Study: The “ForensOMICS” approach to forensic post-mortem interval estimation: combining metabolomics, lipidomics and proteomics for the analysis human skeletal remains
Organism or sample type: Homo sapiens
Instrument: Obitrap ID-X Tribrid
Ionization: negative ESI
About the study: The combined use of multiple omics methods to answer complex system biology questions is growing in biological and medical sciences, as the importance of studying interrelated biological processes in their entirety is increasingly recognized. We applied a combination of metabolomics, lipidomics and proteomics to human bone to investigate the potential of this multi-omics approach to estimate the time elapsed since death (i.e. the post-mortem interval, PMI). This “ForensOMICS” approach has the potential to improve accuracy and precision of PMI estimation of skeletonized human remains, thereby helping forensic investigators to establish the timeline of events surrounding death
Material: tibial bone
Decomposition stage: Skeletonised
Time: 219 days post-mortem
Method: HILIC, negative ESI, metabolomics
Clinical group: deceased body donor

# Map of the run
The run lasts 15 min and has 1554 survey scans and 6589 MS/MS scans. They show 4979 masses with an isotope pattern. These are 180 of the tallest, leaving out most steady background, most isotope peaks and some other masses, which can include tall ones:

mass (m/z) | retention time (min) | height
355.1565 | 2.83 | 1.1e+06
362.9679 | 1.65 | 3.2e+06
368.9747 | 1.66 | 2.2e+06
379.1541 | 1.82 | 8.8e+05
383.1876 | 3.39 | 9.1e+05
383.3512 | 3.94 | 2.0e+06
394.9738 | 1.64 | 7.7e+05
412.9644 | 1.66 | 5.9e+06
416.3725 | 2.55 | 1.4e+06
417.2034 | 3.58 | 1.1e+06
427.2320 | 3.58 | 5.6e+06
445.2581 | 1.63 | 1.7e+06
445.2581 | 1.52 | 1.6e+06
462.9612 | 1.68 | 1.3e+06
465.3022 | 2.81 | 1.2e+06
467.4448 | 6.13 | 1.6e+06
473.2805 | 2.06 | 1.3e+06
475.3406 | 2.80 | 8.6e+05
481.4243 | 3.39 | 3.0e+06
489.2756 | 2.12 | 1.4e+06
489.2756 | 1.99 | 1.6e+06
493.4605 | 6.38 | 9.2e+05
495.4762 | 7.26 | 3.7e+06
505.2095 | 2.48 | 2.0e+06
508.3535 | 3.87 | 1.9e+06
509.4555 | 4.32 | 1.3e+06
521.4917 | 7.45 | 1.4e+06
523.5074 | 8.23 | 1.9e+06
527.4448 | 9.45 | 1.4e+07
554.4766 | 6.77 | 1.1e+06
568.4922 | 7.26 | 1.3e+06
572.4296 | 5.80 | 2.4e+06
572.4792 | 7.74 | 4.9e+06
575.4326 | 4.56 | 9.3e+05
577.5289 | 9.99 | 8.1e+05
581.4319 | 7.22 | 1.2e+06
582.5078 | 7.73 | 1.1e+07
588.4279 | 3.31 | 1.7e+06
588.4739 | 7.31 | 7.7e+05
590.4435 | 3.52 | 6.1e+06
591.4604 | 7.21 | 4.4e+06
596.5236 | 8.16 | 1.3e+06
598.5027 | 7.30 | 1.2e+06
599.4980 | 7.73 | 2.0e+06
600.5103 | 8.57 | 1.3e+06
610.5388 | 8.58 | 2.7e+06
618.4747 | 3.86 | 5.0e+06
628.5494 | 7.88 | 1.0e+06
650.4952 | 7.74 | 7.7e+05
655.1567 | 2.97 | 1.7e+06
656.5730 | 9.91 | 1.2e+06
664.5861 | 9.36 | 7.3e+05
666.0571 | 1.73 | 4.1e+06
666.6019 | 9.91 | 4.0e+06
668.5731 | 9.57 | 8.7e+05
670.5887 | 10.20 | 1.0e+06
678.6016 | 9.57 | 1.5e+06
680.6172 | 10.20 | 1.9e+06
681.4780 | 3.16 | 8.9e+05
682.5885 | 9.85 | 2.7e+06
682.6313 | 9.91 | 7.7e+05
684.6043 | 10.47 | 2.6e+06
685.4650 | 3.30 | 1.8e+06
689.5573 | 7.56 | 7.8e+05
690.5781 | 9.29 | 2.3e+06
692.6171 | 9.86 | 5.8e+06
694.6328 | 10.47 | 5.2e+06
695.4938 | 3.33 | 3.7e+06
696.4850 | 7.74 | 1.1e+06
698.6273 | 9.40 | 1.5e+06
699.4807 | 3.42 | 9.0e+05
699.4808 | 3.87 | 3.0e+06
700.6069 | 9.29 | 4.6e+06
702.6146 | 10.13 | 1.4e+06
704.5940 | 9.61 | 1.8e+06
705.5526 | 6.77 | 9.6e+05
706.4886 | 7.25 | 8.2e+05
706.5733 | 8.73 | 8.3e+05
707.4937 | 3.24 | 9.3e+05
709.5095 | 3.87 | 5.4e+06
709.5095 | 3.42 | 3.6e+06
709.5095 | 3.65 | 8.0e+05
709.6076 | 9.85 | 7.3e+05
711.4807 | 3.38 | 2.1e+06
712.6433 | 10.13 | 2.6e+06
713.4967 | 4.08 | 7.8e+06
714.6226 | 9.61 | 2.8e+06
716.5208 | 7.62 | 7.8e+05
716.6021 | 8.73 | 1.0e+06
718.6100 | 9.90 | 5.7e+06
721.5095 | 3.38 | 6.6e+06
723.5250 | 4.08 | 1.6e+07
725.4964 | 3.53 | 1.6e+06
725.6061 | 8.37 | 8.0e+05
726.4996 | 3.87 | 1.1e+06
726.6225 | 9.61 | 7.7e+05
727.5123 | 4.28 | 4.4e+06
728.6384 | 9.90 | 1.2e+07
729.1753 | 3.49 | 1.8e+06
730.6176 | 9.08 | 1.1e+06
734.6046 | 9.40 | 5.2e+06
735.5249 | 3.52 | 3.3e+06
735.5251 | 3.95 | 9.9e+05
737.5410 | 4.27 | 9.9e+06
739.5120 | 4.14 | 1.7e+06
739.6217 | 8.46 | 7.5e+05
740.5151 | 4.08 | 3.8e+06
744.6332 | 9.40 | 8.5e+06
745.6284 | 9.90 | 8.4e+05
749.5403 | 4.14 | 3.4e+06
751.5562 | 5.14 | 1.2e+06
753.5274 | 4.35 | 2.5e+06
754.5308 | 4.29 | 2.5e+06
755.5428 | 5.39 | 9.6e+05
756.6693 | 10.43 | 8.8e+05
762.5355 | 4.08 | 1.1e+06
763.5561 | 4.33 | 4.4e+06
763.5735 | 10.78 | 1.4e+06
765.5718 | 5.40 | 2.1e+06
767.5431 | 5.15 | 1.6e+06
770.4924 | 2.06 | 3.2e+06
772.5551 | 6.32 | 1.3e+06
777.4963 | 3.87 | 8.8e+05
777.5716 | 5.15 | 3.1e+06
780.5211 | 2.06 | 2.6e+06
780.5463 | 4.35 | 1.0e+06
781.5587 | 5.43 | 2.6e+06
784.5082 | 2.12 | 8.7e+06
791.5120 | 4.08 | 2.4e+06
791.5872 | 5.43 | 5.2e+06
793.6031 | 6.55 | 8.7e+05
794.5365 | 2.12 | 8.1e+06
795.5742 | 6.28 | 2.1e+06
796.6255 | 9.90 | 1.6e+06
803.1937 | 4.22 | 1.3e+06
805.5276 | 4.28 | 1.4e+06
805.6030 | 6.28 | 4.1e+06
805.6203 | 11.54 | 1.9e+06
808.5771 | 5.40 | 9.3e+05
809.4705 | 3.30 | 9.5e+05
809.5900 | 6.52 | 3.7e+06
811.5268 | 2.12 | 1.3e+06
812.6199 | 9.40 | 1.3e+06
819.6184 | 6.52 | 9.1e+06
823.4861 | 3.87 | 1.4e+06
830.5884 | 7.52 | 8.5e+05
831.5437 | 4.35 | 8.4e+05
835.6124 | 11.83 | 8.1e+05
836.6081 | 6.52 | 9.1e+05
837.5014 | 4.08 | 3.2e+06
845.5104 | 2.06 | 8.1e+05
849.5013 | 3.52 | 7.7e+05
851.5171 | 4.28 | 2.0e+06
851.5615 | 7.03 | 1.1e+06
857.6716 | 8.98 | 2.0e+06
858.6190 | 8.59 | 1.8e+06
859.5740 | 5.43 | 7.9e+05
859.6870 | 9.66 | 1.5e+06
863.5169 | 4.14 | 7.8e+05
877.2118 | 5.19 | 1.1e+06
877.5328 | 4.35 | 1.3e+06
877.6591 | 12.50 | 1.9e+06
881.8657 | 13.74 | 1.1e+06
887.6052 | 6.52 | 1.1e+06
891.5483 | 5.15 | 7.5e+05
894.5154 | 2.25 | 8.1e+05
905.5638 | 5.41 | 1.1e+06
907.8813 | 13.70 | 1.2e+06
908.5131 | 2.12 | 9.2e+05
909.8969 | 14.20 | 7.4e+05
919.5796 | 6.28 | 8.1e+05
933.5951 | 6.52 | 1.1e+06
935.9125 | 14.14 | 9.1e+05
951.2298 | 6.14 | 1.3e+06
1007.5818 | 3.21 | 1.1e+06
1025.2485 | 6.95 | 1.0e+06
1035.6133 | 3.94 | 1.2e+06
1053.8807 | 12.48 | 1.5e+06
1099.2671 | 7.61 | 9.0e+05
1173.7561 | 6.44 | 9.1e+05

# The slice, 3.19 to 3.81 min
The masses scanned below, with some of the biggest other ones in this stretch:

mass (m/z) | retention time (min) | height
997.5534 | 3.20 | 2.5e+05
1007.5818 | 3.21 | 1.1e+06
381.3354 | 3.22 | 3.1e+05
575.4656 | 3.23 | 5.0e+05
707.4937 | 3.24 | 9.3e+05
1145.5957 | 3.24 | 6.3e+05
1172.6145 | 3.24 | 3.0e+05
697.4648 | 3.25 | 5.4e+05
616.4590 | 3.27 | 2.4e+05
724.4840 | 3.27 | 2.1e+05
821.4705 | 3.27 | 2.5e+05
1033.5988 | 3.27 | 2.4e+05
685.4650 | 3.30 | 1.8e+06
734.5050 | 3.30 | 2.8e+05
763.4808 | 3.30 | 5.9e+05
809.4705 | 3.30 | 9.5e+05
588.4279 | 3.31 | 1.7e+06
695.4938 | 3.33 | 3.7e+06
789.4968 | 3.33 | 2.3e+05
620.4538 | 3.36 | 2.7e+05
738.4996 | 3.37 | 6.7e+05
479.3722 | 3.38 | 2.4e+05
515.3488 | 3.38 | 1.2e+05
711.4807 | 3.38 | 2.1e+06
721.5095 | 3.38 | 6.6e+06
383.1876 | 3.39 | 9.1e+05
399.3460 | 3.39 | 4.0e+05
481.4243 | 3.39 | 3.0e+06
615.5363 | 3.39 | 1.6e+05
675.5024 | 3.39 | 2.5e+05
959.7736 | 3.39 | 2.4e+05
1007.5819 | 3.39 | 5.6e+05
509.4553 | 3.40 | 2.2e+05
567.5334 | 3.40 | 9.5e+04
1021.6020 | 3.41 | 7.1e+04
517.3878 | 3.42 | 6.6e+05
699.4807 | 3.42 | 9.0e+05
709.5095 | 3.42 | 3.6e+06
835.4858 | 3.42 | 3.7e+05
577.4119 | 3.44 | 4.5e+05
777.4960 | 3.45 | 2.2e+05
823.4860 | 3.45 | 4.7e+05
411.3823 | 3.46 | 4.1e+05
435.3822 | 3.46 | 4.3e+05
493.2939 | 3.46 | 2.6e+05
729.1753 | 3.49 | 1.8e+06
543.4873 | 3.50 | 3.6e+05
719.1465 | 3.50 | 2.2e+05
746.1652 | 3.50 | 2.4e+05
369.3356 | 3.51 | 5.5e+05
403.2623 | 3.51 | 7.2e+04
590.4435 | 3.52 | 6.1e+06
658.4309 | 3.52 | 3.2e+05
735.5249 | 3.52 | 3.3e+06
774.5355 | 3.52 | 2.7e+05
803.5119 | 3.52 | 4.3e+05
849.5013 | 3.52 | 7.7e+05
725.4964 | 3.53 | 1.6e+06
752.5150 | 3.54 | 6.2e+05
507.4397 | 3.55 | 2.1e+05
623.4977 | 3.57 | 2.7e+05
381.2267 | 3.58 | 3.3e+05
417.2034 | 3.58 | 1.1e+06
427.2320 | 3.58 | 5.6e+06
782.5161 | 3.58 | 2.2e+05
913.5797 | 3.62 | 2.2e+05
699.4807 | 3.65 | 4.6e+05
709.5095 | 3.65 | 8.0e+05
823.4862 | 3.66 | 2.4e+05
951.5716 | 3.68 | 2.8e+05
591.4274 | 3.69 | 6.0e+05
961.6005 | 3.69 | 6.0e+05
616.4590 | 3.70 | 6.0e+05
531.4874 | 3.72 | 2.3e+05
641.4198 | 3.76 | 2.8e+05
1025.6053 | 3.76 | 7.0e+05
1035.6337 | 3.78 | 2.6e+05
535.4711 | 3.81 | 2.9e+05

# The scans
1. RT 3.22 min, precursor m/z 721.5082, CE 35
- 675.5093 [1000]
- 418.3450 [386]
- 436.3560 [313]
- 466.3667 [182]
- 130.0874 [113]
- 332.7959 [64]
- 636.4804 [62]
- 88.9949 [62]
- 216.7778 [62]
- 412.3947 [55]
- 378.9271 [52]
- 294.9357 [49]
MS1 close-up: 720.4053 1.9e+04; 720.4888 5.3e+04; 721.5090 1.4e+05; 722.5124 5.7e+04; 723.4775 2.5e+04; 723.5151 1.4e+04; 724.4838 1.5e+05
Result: Ion formula probably C39H69N4O8-. This scan alone may not settle the call.
Fragment ions: 130.0874 C6H12NO2-; 412.3947 C29H50N-; 418.3450 C25H44N3O2-; 636.4804 C37H66NO7- (loss of C2H3N3O); 675.5093 C38H67N4O6- (loss of CH2O2)

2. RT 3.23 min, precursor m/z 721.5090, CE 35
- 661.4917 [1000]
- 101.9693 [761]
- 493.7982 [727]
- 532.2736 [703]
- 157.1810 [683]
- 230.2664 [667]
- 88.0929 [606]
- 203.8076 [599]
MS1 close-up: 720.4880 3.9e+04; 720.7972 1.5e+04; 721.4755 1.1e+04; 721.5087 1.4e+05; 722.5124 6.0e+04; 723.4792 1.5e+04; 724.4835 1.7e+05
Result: Ion formula probably C39H69N4O8-. This scan alone may not settle the call. Some main peaks are unassigned, so the spectrum may be mixed.

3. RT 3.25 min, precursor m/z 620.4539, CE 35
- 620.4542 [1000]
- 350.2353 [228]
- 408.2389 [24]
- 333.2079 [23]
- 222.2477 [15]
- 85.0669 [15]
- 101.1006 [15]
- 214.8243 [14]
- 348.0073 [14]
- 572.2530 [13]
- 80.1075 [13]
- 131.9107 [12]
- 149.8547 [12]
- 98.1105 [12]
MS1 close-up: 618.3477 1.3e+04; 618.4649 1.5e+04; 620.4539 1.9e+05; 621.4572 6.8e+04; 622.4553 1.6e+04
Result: Candidate ion formulas, none certain: C36H62NO7- 0.29.

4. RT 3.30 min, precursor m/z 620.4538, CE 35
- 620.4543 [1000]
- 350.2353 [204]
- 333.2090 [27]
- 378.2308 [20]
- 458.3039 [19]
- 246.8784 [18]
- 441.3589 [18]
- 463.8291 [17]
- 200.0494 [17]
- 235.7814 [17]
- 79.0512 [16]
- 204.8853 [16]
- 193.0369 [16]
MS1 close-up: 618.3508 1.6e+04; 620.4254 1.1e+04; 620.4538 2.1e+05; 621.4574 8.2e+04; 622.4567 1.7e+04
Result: Candidate ion formulas, none certain: C36H62NO7- 0.52. Top candidate: [M-H]- of C36H63NO7. Under C36H62NO7-: assigned product ions: 441.3589 C26H49O5-, 378.2308 C21H32NO5-, 350.2353 C20H32NO4-.

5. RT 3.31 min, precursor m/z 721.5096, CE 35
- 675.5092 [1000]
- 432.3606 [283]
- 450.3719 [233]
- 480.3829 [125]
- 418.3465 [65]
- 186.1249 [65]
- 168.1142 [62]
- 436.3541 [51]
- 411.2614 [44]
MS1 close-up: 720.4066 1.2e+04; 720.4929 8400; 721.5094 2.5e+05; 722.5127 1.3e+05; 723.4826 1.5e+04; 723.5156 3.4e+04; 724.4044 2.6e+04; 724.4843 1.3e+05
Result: Ion formula probably C39H69N4O8-.
Fragment ions: 168.1142 C8H14N3O-; 186.1249 C8H16N3O2-; 411.2614 C20H35N4O5-; 432.3606 C26H46N3O2-; 675.5092 C38H67N4O6- (loss of CH2O2)

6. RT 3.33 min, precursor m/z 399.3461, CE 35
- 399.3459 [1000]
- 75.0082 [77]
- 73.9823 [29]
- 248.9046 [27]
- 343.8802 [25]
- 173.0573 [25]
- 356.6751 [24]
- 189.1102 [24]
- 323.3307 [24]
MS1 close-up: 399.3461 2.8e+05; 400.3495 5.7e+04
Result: Composition C24H47O4-; not identified further. This scan alone may not settle the call.

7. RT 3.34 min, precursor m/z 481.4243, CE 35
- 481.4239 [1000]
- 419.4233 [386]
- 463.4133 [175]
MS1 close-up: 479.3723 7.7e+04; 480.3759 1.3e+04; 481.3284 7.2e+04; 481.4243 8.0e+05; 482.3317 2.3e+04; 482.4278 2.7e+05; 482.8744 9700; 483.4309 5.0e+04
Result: Composition C30H57O4-; not identified further.
Fragment ions: 419.4233 C29H55O- (loss of CH2O3); 463.4133 C30H55O3- (loss of H2O); 481.4239 C30H57O4- (precursor)

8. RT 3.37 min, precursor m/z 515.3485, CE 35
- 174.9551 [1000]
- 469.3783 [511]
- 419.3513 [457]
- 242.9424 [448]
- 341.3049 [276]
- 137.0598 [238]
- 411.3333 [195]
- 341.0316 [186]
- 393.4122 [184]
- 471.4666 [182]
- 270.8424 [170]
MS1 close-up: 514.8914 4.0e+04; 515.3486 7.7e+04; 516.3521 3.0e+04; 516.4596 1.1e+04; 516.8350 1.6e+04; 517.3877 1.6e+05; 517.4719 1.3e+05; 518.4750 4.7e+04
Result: Ion formula probably C29H52ClO5-. Another ion of the same compound would help confirm this. Some main peaks are unassigned, so the spectrum may be mixed.

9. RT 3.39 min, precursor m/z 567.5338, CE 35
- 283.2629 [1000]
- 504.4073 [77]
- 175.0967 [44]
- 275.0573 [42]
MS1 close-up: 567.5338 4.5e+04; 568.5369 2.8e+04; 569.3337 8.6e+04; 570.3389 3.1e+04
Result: Ion formula probably C36H71O4-.
Fragment ions: 175.0967 C8H15O4-; 283.2629 C18H35O2-

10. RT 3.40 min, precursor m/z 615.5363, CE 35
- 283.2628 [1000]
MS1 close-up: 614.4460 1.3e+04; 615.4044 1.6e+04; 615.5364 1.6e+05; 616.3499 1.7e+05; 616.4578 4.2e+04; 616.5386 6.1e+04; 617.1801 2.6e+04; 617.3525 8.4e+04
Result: Composition C40H71O4-; not identified further. This scan alone may not settle the call.
Fragment ions: 283.2628 C18H35O2-

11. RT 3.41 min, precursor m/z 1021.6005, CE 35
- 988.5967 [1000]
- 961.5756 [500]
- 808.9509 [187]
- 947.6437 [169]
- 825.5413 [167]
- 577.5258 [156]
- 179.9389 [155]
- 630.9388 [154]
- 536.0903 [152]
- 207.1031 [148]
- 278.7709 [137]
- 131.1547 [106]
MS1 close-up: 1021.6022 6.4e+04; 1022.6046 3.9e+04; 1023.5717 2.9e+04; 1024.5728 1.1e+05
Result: Mass differences fit C2H4O2 to 961.5756.

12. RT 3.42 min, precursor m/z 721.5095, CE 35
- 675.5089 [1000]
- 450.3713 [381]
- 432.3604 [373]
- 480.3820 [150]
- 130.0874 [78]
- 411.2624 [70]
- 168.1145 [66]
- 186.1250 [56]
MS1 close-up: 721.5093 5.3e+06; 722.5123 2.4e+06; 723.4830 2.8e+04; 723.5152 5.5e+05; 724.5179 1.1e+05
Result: Ion formula probably C39H69N4O8-.
Fragment ions: 130.0874 C6H12NO2-; 168.1145 C8H14N3O-; 186.1250 C8H16N3O2-; 411.2624 C20H35N4O5-; 432.3604 C26H46N3O2-; 675.5089 C38H67N4O6- (loss of CH2O2)

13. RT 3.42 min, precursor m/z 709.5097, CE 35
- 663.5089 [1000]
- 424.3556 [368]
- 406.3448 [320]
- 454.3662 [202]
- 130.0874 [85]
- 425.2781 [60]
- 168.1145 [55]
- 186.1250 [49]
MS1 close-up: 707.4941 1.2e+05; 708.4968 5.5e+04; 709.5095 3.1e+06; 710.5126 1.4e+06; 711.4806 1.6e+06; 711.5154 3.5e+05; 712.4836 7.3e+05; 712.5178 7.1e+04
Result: Ion formula probably C38H69N4O8-.
Fragment ions: 130.0874 C6H12NO2-; 168.1145 C8H14N3O-; 186.1250 C8H16N3O2-; 406.3448 C24H44N3O2-; 425.2781 C21H37N4O5-; 663.5089 C37H67N4O6- (loss of CH2O2)

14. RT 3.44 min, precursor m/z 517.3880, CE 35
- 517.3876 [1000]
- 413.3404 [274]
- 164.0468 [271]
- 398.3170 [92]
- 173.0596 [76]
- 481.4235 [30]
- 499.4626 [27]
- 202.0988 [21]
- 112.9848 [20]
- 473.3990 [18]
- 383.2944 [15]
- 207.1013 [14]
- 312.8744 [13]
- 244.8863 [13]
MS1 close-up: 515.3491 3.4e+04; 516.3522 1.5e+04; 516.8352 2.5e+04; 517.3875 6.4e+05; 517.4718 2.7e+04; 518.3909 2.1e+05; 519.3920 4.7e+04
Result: Candidate ion formulas, none certain: C32H53O5- 0.58. Top candidate: [M-H]- of C32H54O5. Under C32H53O5-: fragment formulas: 473.3990 C31H53O3-, 413.3404 C28H45O2-, 383.2944 C26H39O2-, 207.1013 C12H15O3-, 173.0596 C11H9O2-.

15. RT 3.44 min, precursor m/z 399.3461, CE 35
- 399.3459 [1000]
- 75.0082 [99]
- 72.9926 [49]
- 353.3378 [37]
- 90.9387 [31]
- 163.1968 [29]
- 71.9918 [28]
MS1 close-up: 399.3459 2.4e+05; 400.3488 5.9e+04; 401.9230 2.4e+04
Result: Composition C24H47O4-; not identified further.
Fragment ions: 72.9926 C2HO3-; 75.0082 C2H3O3-; 353.3378 C23H45O2- (loss of CH2O2); 399.3459 C24H47O4- (precursor)

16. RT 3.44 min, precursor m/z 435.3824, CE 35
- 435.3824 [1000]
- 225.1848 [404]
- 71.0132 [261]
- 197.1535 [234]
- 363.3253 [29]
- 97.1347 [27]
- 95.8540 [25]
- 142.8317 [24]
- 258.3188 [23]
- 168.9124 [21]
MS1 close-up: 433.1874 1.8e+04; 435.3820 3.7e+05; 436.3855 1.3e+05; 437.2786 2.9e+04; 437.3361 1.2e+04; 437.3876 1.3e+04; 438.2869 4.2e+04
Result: Candidate ion formulas, none certain: C28H51O3- 0.80. Top candidate: [M-H]- of C28H52O3. Under C28H51O3-: assigned ions: 363.3253 C24H43O2-, 225.1848 C14H25O2-, 197.1535 C12H21O2-, 71.0132 C3H3O2-.

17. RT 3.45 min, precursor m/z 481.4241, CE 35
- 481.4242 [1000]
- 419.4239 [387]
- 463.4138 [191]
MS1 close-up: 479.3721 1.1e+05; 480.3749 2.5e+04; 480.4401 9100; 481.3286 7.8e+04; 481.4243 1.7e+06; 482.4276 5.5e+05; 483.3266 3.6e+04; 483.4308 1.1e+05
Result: C30H57O4-; most likely C30H58O4 as [M-H]-. No structure assigned. Likely class: Fatty Acyls.
Fragment ions: 419.4239 C29H55O- (loss of CH2O3); 463.4138 C30H55O3- (loss of H2O); 481.4242 C30H57O4- (precursor)

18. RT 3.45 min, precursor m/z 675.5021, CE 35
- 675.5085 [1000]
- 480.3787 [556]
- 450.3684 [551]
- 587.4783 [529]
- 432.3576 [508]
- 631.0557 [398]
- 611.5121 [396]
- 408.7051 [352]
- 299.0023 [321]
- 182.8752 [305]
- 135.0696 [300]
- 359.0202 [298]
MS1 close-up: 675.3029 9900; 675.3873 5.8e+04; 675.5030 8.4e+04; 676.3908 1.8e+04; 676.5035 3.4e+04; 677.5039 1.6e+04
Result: This mass peaks at the same time as that of scan 1, and together they fit one molecule, C38H68N4O6, as [M+HCOO]- there and [M-H]- here. The ion is then C38H67N4O6-.
Fragment ions: 432.3576 C26H46N3O2-; 675.5085 C38H67N4O6- (precursor)

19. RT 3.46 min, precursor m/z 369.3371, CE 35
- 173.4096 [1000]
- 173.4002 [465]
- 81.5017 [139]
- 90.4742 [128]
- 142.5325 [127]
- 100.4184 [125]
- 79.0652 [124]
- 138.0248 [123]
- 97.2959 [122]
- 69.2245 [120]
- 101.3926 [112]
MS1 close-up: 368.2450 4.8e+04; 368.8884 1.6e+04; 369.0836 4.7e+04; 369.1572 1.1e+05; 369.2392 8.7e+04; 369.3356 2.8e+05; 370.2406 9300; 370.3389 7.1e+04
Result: Composition C23H45O3-; not identified further. This scan alone may not settle the call. Some main peaks are unassigned, so the spectrum may be mixed.

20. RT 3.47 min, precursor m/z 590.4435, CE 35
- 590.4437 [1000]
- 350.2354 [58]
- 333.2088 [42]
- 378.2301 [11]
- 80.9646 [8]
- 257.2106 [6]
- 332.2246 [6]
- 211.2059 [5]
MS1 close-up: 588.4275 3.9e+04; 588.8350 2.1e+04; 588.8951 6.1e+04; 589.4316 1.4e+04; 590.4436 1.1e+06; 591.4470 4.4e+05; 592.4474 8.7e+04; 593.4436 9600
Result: C32H64NO6S-; most likely C32H65NO6S as [M-H]-. No structure assigned. Likely class: Fatty Acyls.
Fragment ions: 80.9646 HO3S-; 211.2059 C14H27O-; 257.2106 C15H29O3-; 332.2246 C17H34NO3S-; 333.2088 C17H33O4S-; 350.2354 C17H36NO4S-; 378.2301 C18H36NO5S-; 590.4437 C32H64NO6S- (precursor)
Chance of each structure for C32H65NO6S [M-H]-: CC(C)CCCCCCCCCCCC(O)C(CS(=O)(=O)O)NC(=O)C(O)CCCCCCCCCCC(C)C 0.44; CCCCCCCCCCCCCCC(O)C(CS(=O)(=O)O)NC(=O)C(O)CCCCCCCCCCCCC 0.23; something else 0.33

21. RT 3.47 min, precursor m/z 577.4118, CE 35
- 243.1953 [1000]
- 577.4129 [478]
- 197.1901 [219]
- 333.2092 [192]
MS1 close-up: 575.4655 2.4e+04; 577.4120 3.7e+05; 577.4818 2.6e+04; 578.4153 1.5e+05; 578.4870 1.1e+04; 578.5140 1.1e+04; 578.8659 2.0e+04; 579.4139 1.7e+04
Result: Candidate ion formulas, none certain: C33H58N2O4P- 0.09.

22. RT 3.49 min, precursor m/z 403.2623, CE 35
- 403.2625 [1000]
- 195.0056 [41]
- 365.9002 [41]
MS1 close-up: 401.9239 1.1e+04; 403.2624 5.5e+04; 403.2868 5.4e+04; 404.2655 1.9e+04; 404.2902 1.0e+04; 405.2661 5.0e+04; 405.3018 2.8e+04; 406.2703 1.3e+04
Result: Composition C28H35O2-; not identified further. This scan alone may not settle the call.

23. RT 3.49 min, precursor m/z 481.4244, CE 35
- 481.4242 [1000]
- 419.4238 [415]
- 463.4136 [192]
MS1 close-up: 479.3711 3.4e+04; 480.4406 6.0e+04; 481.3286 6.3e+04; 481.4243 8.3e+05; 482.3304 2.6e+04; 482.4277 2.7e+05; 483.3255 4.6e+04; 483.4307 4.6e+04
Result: C30H57O4-; most likely C30H58O4 as [M-H]-. No structure assigned.
Fragment ions: 419.4238 C29H55O- (loss of CH2O3); 463.4136 C30H55O3- (loss of H2O); 481.4242 C30H57O4- (precursor)

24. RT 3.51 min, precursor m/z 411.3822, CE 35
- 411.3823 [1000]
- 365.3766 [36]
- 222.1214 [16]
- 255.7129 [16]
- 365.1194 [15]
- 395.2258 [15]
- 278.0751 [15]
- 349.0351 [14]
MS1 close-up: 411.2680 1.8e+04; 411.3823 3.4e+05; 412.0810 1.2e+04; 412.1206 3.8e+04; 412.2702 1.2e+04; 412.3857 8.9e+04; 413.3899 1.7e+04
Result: Ion formula probably C26H51O3-.

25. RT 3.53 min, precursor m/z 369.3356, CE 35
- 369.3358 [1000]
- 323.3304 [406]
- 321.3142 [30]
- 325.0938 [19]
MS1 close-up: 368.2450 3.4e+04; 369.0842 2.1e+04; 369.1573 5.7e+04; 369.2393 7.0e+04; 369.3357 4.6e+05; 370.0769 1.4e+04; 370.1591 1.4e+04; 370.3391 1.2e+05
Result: Composition C23H45O3-; not identified further.
Fragment ions: 321.3142 C22H41O- (loss of CH4O2); 323.3304 C22H43O- (loss of CH2O2); 369.3358 C23H45O3- (precursor)

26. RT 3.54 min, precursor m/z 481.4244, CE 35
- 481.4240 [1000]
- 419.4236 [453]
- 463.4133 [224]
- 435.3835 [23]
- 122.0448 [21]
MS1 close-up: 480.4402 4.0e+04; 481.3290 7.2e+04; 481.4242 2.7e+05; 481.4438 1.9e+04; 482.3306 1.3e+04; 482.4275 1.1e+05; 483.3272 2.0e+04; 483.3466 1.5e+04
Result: C30H57O4-; most likely C30H58O4 as [M-H]-. No structure assigned.
Fragment ions: 419.4236 C29H55O- (loss of CH2O3); 435.3835 C28H51O3- (loss of C2H6O); 463.4133 C30H55O3- (loss of H2O); 481.4240 C30H57O4- (precursor)

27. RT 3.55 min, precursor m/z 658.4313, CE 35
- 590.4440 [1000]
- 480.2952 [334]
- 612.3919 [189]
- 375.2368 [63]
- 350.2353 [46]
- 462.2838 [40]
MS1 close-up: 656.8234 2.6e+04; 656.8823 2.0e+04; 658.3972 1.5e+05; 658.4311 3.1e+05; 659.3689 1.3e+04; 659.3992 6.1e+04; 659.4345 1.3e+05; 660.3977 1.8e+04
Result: Comes out with scan 20, and the two masses fit one molecule, C32H65NO6S, as [M-H]- there and [M-H+HCOONa]- here. Tentatively CC(C)CCCCCCCCCCCC(O)C(CS(=O)(=O)O)NC(=O)C(O)CCCCCCCCCCC(C)C or a related isomer (C32H65NO6S, [M-H+HCOONa]-). Another ion of the same compound would help confirm this.
Fragment ions: 590.4440 C32H64NO6S- (loss of CHNaO2); 612.3919 C31H59NNaO7S- (loss of C2H6O)

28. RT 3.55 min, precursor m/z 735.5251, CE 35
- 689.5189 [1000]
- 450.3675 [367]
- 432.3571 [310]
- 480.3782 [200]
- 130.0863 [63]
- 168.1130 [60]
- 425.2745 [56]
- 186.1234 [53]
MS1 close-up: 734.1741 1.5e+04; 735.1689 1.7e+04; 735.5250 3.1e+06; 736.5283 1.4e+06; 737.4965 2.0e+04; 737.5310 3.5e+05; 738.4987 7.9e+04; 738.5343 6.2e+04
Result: Ion formula probably C40H71N4O8-.
Fragment ions: 130.0863 C6H12NO2-; 168.1130 C8H14N3O-; 186.1234 C8H16N3O2-; 425.2745 C21H37N4O5-; 432.3571 C26H46N3O2-; 450.3675 C26H48N3O3-; 689.5189 C39H69N4O6- (loss of CH2O2)

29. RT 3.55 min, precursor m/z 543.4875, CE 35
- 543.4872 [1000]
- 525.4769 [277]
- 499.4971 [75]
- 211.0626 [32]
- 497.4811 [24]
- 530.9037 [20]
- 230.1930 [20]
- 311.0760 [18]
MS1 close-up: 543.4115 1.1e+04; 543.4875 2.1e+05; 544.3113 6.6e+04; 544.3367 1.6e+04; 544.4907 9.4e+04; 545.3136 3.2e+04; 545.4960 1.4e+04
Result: Mass differences fit H2O to 525.4769, CO2 to 499.4971. Candidate ion formulas, none certain: C35H63N2O2- 0.87. Under C35H63N2O2-: fragment formulas: 525.4769 C35H61N2O-, 499.4971 C34H63N2-, 497.4811 C34H61N2-.

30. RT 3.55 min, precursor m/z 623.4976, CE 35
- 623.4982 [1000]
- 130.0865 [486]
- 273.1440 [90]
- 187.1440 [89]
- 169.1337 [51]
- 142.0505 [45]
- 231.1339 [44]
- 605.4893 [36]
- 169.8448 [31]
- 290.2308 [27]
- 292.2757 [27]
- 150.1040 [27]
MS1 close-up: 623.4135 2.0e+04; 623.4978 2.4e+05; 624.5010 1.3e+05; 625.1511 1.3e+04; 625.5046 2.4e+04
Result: Candidate ion formulas, none certain: C36H67N2O6- 0.63. Top candidate: [M-H]- of C36H68N2O6. Under C36H67N2O6-: assigned product ions: 605.4893 C36H65N2O5-, 290.2308 C15H32NO4-, 273.1440 C12H21N2O5-, 231.1339 C10H19N2O4-, 187.1440 C9H19N2O2-, 169.1337 C9H17N2O-, 142.0505 C6H8NO3-, 130.0865 C6H12NO2-.

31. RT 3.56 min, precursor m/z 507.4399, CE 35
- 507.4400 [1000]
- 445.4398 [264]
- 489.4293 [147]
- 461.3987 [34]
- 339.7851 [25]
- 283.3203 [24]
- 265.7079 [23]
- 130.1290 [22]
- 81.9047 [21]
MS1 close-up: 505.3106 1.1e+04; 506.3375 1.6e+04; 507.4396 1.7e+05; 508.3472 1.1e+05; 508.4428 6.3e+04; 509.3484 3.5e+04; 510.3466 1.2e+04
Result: Composition C32H59O4-; not identified further.
Fragment ions: 445.4398 C31H57O- (loss of CH2O3); 461.3987 C30H53O3- (loss of C2H6O); 489.4293 C32H57O3- (loss of H2O); 507.4400 C32H59O4- (precursor)

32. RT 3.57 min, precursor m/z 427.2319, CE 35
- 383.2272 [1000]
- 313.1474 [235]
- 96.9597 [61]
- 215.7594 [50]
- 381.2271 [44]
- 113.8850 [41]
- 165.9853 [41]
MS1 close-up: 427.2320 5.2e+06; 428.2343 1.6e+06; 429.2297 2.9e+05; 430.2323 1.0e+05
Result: Ion formula probably C22H35O8-. This scan alone may not settle the call. Some main peaks are unassigned, so the spectrum may be mixed.

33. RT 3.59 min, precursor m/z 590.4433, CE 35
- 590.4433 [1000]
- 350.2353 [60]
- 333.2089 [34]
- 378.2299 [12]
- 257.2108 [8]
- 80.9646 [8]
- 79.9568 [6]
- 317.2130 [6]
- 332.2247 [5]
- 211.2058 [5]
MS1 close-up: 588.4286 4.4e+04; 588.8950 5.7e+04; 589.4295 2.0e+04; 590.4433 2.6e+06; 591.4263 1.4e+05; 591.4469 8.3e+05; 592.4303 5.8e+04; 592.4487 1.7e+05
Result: Appears at about the same time as scan 27, and the two masses fit one molecule, C32H65NO6S, as [M-H+HCOONa]- there and [M-H]- here. So this ion is probably C32H64NO6S-.
Fragment ions: 80.9646 HO3S-; 211.2058 C14H27O-; 257.2108 C15H29O3-; 332.2247 C17H34NO3S-; 333.2089 C17H33O4S-; 350.2353 C17H36NO4S-; 378.2299 C18H36NO5S-; 590.4433 C32H64NO6S- (precursor)
Chance of each structure for C32H65NO6S [M-H]-: CC(C)CCCCCCCCCCCC(O)C(CS(=O)(=O)O)NC(=O)C(O)CCCCCCCCCCC(C)C 0.44; CCCCCCCCCCCCCCC(O)C(CS(=O)(=O)O)NC(=O)C(O)CCCCCCCCCCCCC 0.23; something else 0.33

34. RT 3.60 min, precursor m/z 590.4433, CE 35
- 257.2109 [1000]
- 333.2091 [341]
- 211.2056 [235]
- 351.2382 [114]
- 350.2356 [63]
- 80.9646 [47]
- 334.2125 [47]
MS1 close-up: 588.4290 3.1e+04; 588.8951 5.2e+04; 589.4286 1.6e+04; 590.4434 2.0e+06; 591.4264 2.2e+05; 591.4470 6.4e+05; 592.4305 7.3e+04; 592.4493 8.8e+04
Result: Comes out with scan 27, and the two masses fit one molecule, C32H65NO6S, as [M-H+HCOONa]- there and [M-H]- here. So this ion is probably C32H64NO6S-.
Fragment ions: 80.9646 HO3S-; 211.2056 C14H27O-; 257.2109 C15H29O3-; 333.2091 C17H33O4S-; 350.2356 C17H36NO4S-
Chance of each structure for C32H65NO6S [M-H]-: CC(C)CCCCCCCCCCCC(O)C(CS(=O)(=O)O)NC(=O)C(O)CCCCCCCCCCC(C)C 0.46; CCCCCCCCCCCCCCC(O)C(CS(=O)(=O)O)NC(=O)C(O)CCCCCCCCCCCCC 0.22; something else 0.32

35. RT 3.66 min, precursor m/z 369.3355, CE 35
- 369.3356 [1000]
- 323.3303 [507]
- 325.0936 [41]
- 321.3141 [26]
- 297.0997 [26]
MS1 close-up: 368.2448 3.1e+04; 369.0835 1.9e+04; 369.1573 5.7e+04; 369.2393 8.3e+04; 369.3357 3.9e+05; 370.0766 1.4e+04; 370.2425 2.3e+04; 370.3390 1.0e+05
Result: Composition C23H45O3-; not identified further.
Fragment ions: 321.3141 C22H41O- (loss of CH4O2); 323.3303 C22H43O- (loss of CH2O2); 369.3356 C23H45O3- (precursor)

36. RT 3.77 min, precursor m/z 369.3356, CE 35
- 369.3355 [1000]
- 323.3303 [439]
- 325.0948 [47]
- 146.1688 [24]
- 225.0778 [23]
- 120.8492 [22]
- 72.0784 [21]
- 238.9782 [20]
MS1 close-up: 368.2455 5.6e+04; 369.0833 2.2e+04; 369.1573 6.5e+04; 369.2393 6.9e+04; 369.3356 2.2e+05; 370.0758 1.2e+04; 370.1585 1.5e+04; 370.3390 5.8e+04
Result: Composition C23H45O3-; not identified further.
Fragment ions: 323.3303 C22H43O- (loss of CH2O2); 369.3355 C23H45O3- (precursor)

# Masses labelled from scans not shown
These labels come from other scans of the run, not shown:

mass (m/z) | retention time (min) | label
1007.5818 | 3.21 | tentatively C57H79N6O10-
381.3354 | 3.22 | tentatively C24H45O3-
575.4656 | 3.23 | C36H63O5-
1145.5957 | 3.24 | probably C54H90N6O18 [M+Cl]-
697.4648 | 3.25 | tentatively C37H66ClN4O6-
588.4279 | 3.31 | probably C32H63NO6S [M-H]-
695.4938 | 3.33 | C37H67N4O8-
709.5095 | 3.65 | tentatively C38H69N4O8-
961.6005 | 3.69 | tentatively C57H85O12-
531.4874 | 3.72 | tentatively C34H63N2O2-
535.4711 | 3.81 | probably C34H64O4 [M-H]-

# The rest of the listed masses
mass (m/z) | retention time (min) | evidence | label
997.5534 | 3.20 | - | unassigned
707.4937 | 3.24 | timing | probably [M+HCOO]- of the molecule that gives 697.4648 (tentatively C37H66N4O6)
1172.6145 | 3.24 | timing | probably [M+NO3]- of the molecule that gives 1145.5957 (C54H90N6O18)
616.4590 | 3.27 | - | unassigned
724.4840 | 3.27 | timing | probably [M+NO3]- of the molecule that gives 697.4648 (tentatively C37H66N4O6)
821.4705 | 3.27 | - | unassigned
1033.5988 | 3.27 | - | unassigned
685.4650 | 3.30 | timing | probably [M+Cl]- of the molecule that gives 695.4938 (C36H66N4O6)
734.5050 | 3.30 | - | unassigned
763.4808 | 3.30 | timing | probably [M+HCOO+HCOONa]- of the molecule that gives 695.4938 (C36H66N4O6)
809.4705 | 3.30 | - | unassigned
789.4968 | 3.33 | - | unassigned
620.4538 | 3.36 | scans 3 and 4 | unassigned
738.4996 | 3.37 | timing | probably [M+NO3]- of the molecule that gives 721.5095 (tentatively C38H68N4O6)
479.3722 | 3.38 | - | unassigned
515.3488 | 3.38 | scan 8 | tentatively C29H52ClO5- (the spectrum may be mixed)
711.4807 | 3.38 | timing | probably [M+Cl]- of the molecule that gives 721.5095 (tentatively C38H68N4O6)
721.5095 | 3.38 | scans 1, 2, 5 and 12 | tentatively C39H69N4O8-, which with 675.5024, 711.4807 and 738.4996 fits [M+HCOO]- of C38H68N4O6
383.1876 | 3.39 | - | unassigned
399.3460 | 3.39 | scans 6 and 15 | probably C24H47O4-
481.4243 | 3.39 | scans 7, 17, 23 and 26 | probably C30H58O4 [M-H]-
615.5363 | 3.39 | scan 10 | probably C40H71O4-
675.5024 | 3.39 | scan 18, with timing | probably [M-H]- of the molecule that gives 721.5095 (tentatively C38H68N4O6)
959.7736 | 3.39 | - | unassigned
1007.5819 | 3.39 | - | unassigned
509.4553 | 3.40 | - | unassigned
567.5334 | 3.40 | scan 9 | tentatively C36H71O4-
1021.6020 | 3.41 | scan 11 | unassigned
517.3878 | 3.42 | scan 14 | unassigned
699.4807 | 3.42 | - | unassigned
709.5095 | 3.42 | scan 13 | tentatively C38H69N4O8-
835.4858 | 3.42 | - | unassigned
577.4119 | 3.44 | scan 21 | unassigned
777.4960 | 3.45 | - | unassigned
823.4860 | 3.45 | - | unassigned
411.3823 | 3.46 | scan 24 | tentatively C26H51O3-
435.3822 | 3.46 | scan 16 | unassigned
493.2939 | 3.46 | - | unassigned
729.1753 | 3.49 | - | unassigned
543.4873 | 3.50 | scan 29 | unassigned
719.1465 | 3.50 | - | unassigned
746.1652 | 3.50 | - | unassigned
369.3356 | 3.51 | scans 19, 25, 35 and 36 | probably C23H45O3- (the spectrum may be mixed)
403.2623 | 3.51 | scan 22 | probably C28H35O2-
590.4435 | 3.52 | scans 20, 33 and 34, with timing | probably [M-H]- of the molecule that gives 658.4309 (C32H65NO6S)
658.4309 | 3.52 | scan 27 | tentatively CC(C)CCCCCCCCCCCC(O)C(CS(=O)(=O)O)NC(=O)C(O)CCCCCCCCCCC(C)C or an isomer, C32H65NO6S [M-H+HCOONa]-
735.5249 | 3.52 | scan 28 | tentatively C40H71N4O8-, which with 725.4964, 752.5150 and 803.5119 fits [M+HCOO]- of C39H70N4O6
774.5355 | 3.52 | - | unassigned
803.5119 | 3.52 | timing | probably [M+HCOO+HCOONa]- of the molecule that gives 735.5249 (tentatively C39H70N4O6)
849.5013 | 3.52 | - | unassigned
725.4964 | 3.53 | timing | probably [M+Cl]- of the molecule that gives 735.5249 (tentatively C39H70N4O6)
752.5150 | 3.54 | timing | probably [M+NO3]- of the molecule that gives 735.5249 (tentatively C39H70N4O6)
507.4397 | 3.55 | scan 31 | C32H59O4-
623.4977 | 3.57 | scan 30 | unassigned
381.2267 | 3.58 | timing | probably [M-H]- of the molecule that gives 427.2320 (tentatively C21H34O6)
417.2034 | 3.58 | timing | probably [M+Cl]- of the molecule that gives 427.2320 (tentatively C21H34O6)
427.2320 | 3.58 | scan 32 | tentatively C22H35O8- (the spectrum may be mixed), which with 381.2267 and 417.2034 fits [M+HCOO]- of C21H34O6
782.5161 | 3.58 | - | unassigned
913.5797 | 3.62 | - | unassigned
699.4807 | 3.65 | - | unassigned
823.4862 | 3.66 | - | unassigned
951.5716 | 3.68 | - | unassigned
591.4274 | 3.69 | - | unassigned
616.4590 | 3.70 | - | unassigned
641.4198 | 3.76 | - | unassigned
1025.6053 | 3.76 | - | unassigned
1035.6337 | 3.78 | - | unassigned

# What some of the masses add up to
- At 3.24 min, 2 masses probably come from one molecule, C54H90N6O18: 1145.5957 [M+Cl]- and 1172.6145 [M+NO3]-.
- At 3.25 min, 3 masses probably come from one molecule, C37H66N4O6: 697.4648 [M+Cl]-, 707.4937 [M+HCOO]- and 724.4840 [M+NO3]-.
- At 3.33 min, 3 masses probably come from one molecule, C36H66N4O6: 695.4938 [M+HCOO]-, 685.4650 [M+Cl]- and 763.4808 [M+HCOO+HCOONa]-.
- At 3.38 min, 4 masses probably come from one molecule, C38H68N4O6: 721.5095 [M+HCOO]-, 675.5024 [M-H]-, 711.4807 [M+Cl]- and 738.4996 [M+NO3]-.
- At 3.52 min, 2 masses probably come from one molecule, tentatively CC(C)CCCCCCCCCCCC(O)C(CS(=O)(=O)O)NC(=O)C(O)CCCCCCCCCCC(C)C or an isomer (C32H65NO6S): 658.4309 [M-H+HCOONa]- and 590.4435 [M-H]-.
- At 3.52 min, 4 masses probably come from one molecule, C39H70N4O6: 735.5249 [M+HCOO]-, 725.4964 [M+Cl]-, 752.5150 [M+NO3]- and 803.5119 [M+HCOO+HCOONa]-.
- At 3.58 min, 3 masses probably come from one molecule, C21H34O6: 427.2320 [M+HCOO]-, 381.2267 [M-H]- and 417.2034 [M+Cl]-.